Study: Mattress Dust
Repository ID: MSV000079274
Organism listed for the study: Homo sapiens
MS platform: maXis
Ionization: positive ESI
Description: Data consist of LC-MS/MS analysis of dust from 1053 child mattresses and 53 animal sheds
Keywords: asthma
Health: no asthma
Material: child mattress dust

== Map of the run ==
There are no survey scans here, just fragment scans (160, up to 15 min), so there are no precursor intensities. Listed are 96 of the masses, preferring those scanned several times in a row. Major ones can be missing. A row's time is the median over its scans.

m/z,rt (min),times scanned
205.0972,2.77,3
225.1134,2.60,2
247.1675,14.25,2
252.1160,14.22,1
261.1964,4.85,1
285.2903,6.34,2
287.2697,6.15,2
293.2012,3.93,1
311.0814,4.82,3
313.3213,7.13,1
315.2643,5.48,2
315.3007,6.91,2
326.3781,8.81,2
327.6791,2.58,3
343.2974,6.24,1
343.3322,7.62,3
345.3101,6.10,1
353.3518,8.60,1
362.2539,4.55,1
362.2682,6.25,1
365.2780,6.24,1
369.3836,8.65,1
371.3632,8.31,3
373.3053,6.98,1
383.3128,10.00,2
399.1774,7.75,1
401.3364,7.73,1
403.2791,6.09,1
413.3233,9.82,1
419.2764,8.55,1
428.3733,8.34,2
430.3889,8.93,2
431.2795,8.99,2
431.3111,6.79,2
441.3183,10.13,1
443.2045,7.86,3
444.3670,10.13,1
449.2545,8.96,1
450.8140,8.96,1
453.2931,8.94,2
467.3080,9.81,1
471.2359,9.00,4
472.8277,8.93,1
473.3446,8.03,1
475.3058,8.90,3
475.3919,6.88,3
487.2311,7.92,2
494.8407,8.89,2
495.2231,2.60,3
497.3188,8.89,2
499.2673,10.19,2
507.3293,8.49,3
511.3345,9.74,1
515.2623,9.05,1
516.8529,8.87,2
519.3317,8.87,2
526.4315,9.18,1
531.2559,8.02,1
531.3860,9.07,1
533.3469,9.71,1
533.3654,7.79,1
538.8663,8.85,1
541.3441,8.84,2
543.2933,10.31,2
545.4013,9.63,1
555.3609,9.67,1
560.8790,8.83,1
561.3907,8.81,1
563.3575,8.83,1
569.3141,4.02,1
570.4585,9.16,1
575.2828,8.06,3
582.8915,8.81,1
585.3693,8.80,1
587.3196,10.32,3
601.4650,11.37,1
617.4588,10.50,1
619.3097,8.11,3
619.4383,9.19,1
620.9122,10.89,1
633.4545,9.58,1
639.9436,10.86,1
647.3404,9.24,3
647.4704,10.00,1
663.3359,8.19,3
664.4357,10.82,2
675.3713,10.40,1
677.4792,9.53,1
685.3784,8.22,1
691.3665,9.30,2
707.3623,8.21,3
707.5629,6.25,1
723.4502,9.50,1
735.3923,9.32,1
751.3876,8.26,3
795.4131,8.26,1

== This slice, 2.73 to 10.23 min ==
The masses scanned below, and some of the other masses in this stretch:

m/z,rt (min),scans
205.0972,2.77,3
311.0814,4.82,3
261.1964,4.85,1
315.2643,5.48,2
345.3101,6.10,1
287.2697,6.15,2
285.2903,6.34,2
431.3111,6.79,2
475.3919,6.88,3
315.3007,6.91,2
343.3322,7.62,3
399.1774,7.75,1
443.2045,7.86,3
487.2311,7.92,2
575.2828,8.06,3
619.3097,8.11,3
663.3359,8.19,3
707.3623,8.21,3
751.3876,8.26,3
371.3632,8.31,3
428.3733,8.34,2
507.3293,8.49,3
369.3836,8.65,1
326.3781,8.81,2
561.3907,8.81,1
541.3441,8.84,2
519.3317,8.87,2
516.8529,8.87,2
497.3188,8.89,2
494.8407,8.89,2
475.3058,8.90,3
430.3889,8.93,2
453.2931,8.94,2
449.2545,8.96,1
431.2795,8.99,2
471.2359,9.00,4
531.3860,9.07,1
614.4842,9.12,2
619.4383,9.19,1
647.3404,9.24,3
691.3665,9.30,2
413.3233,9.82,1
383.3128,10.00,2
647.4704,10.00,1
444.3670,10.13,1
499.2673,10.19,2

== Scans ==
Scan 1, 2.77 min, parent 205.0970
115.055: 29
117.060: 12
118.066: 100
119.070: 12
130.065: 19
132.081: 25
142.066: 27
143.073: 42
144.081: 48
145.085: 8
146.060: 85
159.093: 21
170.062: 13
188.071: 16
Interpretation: [M+H]+ of Tryptophan (C11H12N2O2); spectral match. NC(Cc1c[nH]c2ccccc12)C(=O)O. Compound class: Organoheterocyclic compounds > Indoles and derivatives.
Assigned peaks: 188.071 C11H10NO2+ loss of NH3; 170.062 C11H8NO+ loss of H2O + NH3; 159.093 C10H11N2+ tryptophan immonium; 146.060 C9H8NO+ loss of C2H5NO; 144.081 C10H10N+ loss of CH3NO2; 142.066 C10H8N+ loss of CH5NO2; 132.081 C9H10N+ loss of C2H3NO2; 130.065 C9H8N+ indolylmethyl (quinolinium); 118.066 C8H8N+ loss of C3H5NO2; 115.055 C9H7+ loss of C2H6N2O2

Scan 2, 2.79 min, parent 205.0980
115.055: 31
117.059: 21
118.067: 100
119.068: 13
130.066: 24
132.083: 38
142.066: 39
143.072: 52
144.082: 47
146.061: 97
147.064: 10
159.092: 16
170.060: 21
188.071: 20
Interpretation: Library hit: Tryptophan; C11H12N2O2; [M+H]+; NC(Cc1c[nH]c2ccccc12)C(=O)O. Compound class: Organoheterocyclic compounds > Indoles and derivatives.
Assigned peaks: 188.071 C11H10NO2+ loss of NH3; 170.060 C11H8NO+ loss of H2O + NH3; 159.092 C10H11N2+ tryptophan immonium; 146.061 C9H8NO+ loss of C2H5NO; 144.082 C10H10N+ loss of CH3NO2; 142.066 C10H8N+ loss of CH5NO2; 132.083 C9H10N+ loss of C2H3NO2; 130.066 C9H8N+ indolylmethyl (quinolinium); 118.067 C8H8N+ loss of C3H5NO2; 115.055 C9H7+ loss of C2H6N2O2

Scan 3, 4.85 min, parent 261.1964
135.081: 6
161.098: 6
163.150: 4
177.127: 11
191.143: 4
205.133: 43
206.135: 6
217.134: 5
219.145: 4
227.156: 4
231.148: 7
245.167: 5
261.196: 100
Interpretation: [M+H]+ of C16H24N2O, probably Oxymetazoline, Cc1cc(C(C)(C)C)c(O)c(C)c1CC1=NCCN1. Class: Benzene and substituted derivatives.
Assigned peaks: 261.196 C16H25N2O+ (precursor); 245.167 C15H21N2O+ loss of CH4; 231.148 C14H19N2O+ loss of C2H6; 227.156 C15H19N2+; 217.134 C13H17N2O+ loss of C3H8; 205.133 C12H17N2O+ loss of C4H8; 191.143 C13H19O+ loss of C3H6N2; 177.127 C12H17O+ loss of C4H8N2; 163.150 C12H19+ loss of C4H6N2O; 135.081 C9H11O+
Structure candidates for C16H24N2O [M+H]+, most likely first: Oxymetazoline, Cc1cc(C(C)(C)C)c(O)c(C)c1CC1=NCCN1 89%; something else 11%

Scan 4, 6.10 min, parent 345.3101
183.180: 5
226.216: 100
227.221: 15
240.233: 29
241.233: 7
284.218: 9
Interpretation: Tentative composition C19H41N2O3+.
Assigned peaks: 240.233 C15H30NO+; 226.216 C14H28NO+

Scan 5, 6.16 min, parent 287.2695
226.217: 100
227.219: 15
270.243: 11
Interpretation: Likely formula C16H34N2O2 ([M+H]+, ion C16H35N2O2+).
Assigned peaks: 270.243 C16H32NO2+ loss of NH3; 226.217 C14H28NO+ loss of C2H7NO
Structure candidates for C16H34N2O2 [M+H]+, most likely first: N-[2-(2-hydroxyethylamino)ethyl]dodecanamide, CCCCCCCCCCCC(=O)NCCNCCO 47%; N-(2-aminoethyl)-N-(2-hydroxyethyl)dodecanamide, CCCCCCCCCCCC(=O)N(CCN)CCO 5%; something else 48%

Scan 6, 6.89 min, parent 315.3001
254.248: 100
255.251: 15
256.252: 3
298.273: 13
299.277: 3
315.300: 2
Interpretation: Likely formula C18H38N2O2 ([M+H]+, ion C18H39N2O2+).
Assigned peaks: 315.300 C18H39N2O2+ (precursor); 298.273 C18H36NO2+ loss of NH3; 254.248 C16H32NO+ loss of C2H7NO

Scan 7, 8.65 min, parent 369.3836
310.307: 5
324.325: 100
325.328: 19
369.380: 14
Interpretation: Likely Stearamidopropyl dimethylamine, CCCCCCCCCCCCCCCCCC(=O)NCCCN(C)C or a close isomer (C23H48N2O, [M+H]+). Class: Fatty Acyls.
Assigned peaks: 369.380 C23H49N2O+ (precursor); 324.325 C21H42NO+ loss of C2H7N; 310.307 C20H40NO+ loss of C3H9N

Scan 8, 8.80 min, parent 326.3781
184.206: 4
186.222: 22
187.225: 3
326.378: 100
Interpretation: Didecyl-dimethylammonium, CCCCCCCCCC[N+](C)(C)CCCCCCCCCC or a close isomer (C22H48N, [M]+). Class: Organonitrogen compounds.
Assigned peaks: 326.378 C22H48N+ (precursor); 186.222 C12H28N+; 184.206 C12H26N+

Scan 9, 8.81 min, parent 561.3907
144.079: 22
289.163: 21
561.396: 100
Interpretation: Tentatively Octaethylene glycol monododecyl ether, CCCCCCCCCCCCOCCOCCOCCOCCOCCOCCOCCOCCO or a related isomer (C28H58O9, [M+Na]+). A better scan would help confirm this.

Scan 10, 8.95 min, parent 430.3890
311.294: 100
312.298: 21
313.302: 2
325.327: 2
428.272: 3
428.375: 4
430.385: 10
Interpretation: Tentatively bis(2-hydroxyethyl)-methyl-(2-octadecanoyloxyethyl)azanium, CCCCCCCCCCCCCCCCCC(=O)OCC[N+](C)(CCO)CCO or a related isomer (C25H52NO4, [M]+).
Assigned peaks: 430.385 C25H52NO4+ (precursor); 311.294 C20H39O2+

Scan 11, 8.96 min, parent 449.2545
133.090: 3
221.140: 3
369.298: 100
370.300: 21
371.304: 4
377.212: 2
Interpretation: Likely 2-[2-(2-tetradecoxyethoxy)ethoxy]ethyl hydrogen sulfate, CCCCCCCCCCCCCCOCCOCCOCCOS(=O)(=O)O or a close isomer (C20H42O7S, [M+Na]+). Class: Organic sulfuric acids and derivatives.
Assigned peaks: 369.298 C20H42NaO4+ loss of SO3

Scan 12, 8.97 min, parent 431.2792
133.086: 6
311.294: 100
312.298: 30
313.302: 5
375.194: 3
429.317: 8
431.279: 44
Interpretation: Ion formula C26H39O5+; adduct and structure open. A better scan would help confirm this.

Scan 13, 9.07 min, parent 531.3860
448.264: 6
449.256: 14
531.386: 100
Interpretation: Tentative composition C27H56NaO8+. This ion alone may not settle the call.

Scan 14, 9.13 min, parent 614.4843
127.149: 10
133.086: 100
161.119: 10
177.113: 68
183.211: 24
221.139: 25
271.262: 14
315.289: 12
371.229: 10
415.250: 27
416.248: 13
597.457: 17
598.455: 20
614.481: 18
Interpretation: Tentative composition C31H68NO10+. A better scan would help confirm this.
Assigned peaks: 614.481 C31H68NO10+ (precursor); 598.455 C30H64NO10+ loss of CH4; 597.457 C31H65O10+ loss of NH3; 416.248 C17H38NO10+; 415.250 C18H39O10+; 371.229 C16H35O9+; 315.289 C19H39O3+; 271.262 C17H35O2+; 221.139 C10H21O5+; 183.211 C13H27+; 177.113 C8H17O4+; 161.119 C8H17O3+; 133.086 C6H13O3+; 127.149 C9H19+
Structure candidates for C31H64O10 [M+NH4]+, most likely first: CCCCCCCCCCCCCOCCOCCOCCOCCOCCOCCOCCOCCOCCO 18%; CC(C)CCCCCCCCCCOCCOCCOCCOCCOCCOCCOCCOCCOCCO 3%; something else 79%

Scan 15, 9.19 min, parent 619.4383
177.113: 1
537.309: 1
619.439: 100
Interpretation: Ion formula C31H64NaO10+; adduct and structure open. This ion alone may not settle the call.

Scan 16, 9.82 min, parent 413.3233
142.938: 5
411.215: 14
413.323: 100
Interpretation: Ion formula C22H46NaO5+; adduct and structure open. This ion alone may not settle the call.

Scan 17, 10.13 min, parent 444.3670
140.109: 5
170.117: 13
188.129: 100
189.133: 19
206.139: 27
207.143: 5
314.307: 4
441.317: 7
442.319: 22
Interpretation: Tentative composition C25H50NO5+.
Assigned peaks: 206.139 C9H20NO4+; 188.129 C9H18NO3+; 170.117 C9H16NO2+
Structure candidates for C25H49NO5 [M+H]+, most likely first: CCCCCCCCCCCCCCCC(=O)OCC(C)(C)C(O)C(=O)NCCCO 38%; CCCCCCCCCCCCCCCC(=O)OCC(O)COC(=O)CCCN(C)C 8%; CCCCCCCCCCCCCCCC(=O)OCC(CO)OC(=O)CCCN(C)C 4%; something else 50%

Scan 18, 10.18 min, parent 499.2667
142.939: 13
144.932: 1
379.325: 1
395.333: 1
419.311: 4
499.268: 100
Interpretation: Formula only (level 4): C23H47O5PS2, [M+H]+.
Assigned peaks: 499.268 C23H48O5PS2+ (precursor); 395.333 C21H48O4P+

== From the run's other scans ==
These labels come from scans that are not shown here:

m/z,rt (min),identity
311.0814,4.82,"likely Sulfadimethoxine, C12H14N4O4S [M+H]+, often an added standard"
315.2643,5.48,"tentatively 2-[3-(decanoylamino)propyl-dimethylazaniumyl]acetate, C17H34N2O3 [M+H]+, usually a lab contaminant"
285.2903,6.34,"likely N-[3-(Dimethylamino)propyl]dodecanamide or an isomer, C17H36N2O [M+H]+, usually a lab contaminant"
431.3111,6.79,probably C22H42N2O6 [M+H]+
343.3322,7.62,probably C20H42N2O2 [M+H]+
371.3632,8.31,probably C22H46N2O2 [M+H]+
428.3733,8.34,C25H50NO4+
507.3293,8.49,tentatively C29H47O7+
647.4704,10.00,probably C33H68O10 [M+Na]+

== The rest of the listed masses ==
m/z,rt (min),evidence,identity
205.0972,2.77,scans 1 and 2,"putatively Tryptophan, C11H12N2O2 [M+H]+"
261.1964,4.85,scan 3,"likely Oxymetazoline, C16H24N2O [M+H]+"
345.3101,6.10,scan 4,tentatively C19H41N2O3+
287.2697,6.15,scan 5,probably C16H34N2O2 [M+H]+
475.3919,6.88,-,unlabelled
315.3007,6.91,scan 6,probably C18H38N2O2 [M+H]+
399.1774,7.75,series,"probably a PEG-type polymer or detergent, in a series with steps of C2H4O"
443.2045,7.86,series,"probably a PEG-type polymer or detergent, in a series with steps of C2H4O"
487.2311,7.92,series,"probably a PEG-type polymer or detergent, in a series with steps of C2H4O"
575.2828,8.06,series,"probably a PEG-type polymer or detergent, in a series with steps of C2H4O"
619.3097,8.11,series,"probably a PEG-type polymer or detergent, in a series with steps of C2H4O"
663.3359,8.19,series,"probably a PEG-type polymer or detergent, in a series with steps of C2H4O"
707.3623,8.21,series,"probably a PEG-type polymer or detergent, in a series with steps of C2H4O"
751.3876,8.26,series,"probably a PEG-type polymer or detergent, in a series with steps of C2H4O"
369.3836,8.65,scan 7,"likely Stearamidopropyl dimethylamine or an isomer, C23H48N2O [M+H]+, usually a lab contaminant"
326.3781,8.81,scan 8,"Didecyl-dimethylammonium or an isomer, C22H48N [M]+, usually a lab contaminant"
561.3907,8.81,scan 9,"tentatively Octaethylene glycol monododecyl ether or an isomer, C28H58O9 [M+Na]+, usually a lab contaminant"
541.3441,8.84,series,"probably a PEG-type polymer or detergent, in a series with steps of C2H4O"
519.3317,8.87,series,"probably a PEG-type polymer or detergent, in a series with steps of C2H4O"
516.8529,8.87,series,"probably a PEG-type polymer or detergent, in a series with steps of C2H4O"
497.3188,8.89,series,"probably a PEG-type polymer or detergent, in a series with steps of C2H4O"
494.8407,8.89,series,"probably a PEG-type polymer or detergent, in a series with steps of C2H4O"
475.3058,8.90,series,"probably a PEG-type polymer or detergent, in a series with steps of C2H4O"
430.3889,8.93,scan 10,"tentatively bis(2-hydroxyethyl)-methyl-(2-octadecanoyloxyethyl)azanium or an isomer, C25H52NO4 [M]+, usually a lab contaminant"
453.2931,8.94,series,"probably a PEG-type polymer or detergent, in a series with steps of C2H4O"
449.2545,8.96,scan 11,"likely 2-[2-(2-tetradecoxyethoxy)ethoxy]ethyl hydrogen sulfate or an isomer, C20H42O7S [M+Na]+, usually a lab contaminant"
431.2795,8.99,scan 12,"probably C26H39O5+, in a PEG-type series, so probably a contaminant"
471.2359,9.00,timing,"probably [M+2Na-H]+ of the molecule that gives 449.2545 (C20H42O7S), usually a lab contaminant"
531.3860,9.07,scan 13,tentatively C27H56NaO8+
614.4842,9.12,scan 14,tentatively C31H68NO10+
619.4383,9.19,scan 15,probably C31H64NaO10+
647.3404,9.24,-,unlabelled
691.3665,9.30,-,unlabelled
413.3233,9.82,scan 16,probably C22H46NaO5+
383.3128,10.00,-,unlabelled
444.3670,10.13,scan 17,tentatively C25H50NO5+
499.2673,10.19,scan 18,probably C23H47O5PS2 [M+H]+

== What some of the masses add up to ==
- At 8.96 min, 2 masses probably come from one molecule, likely 2-[2-(2-tetradecoxyethoxy)ethoxy]ethyl hydrogen sulfate or an isomer (C20H42O7S), usually a lab contaminant: 449.2545 [M+Na]+ and 471.2359 [M+2Na-H]+.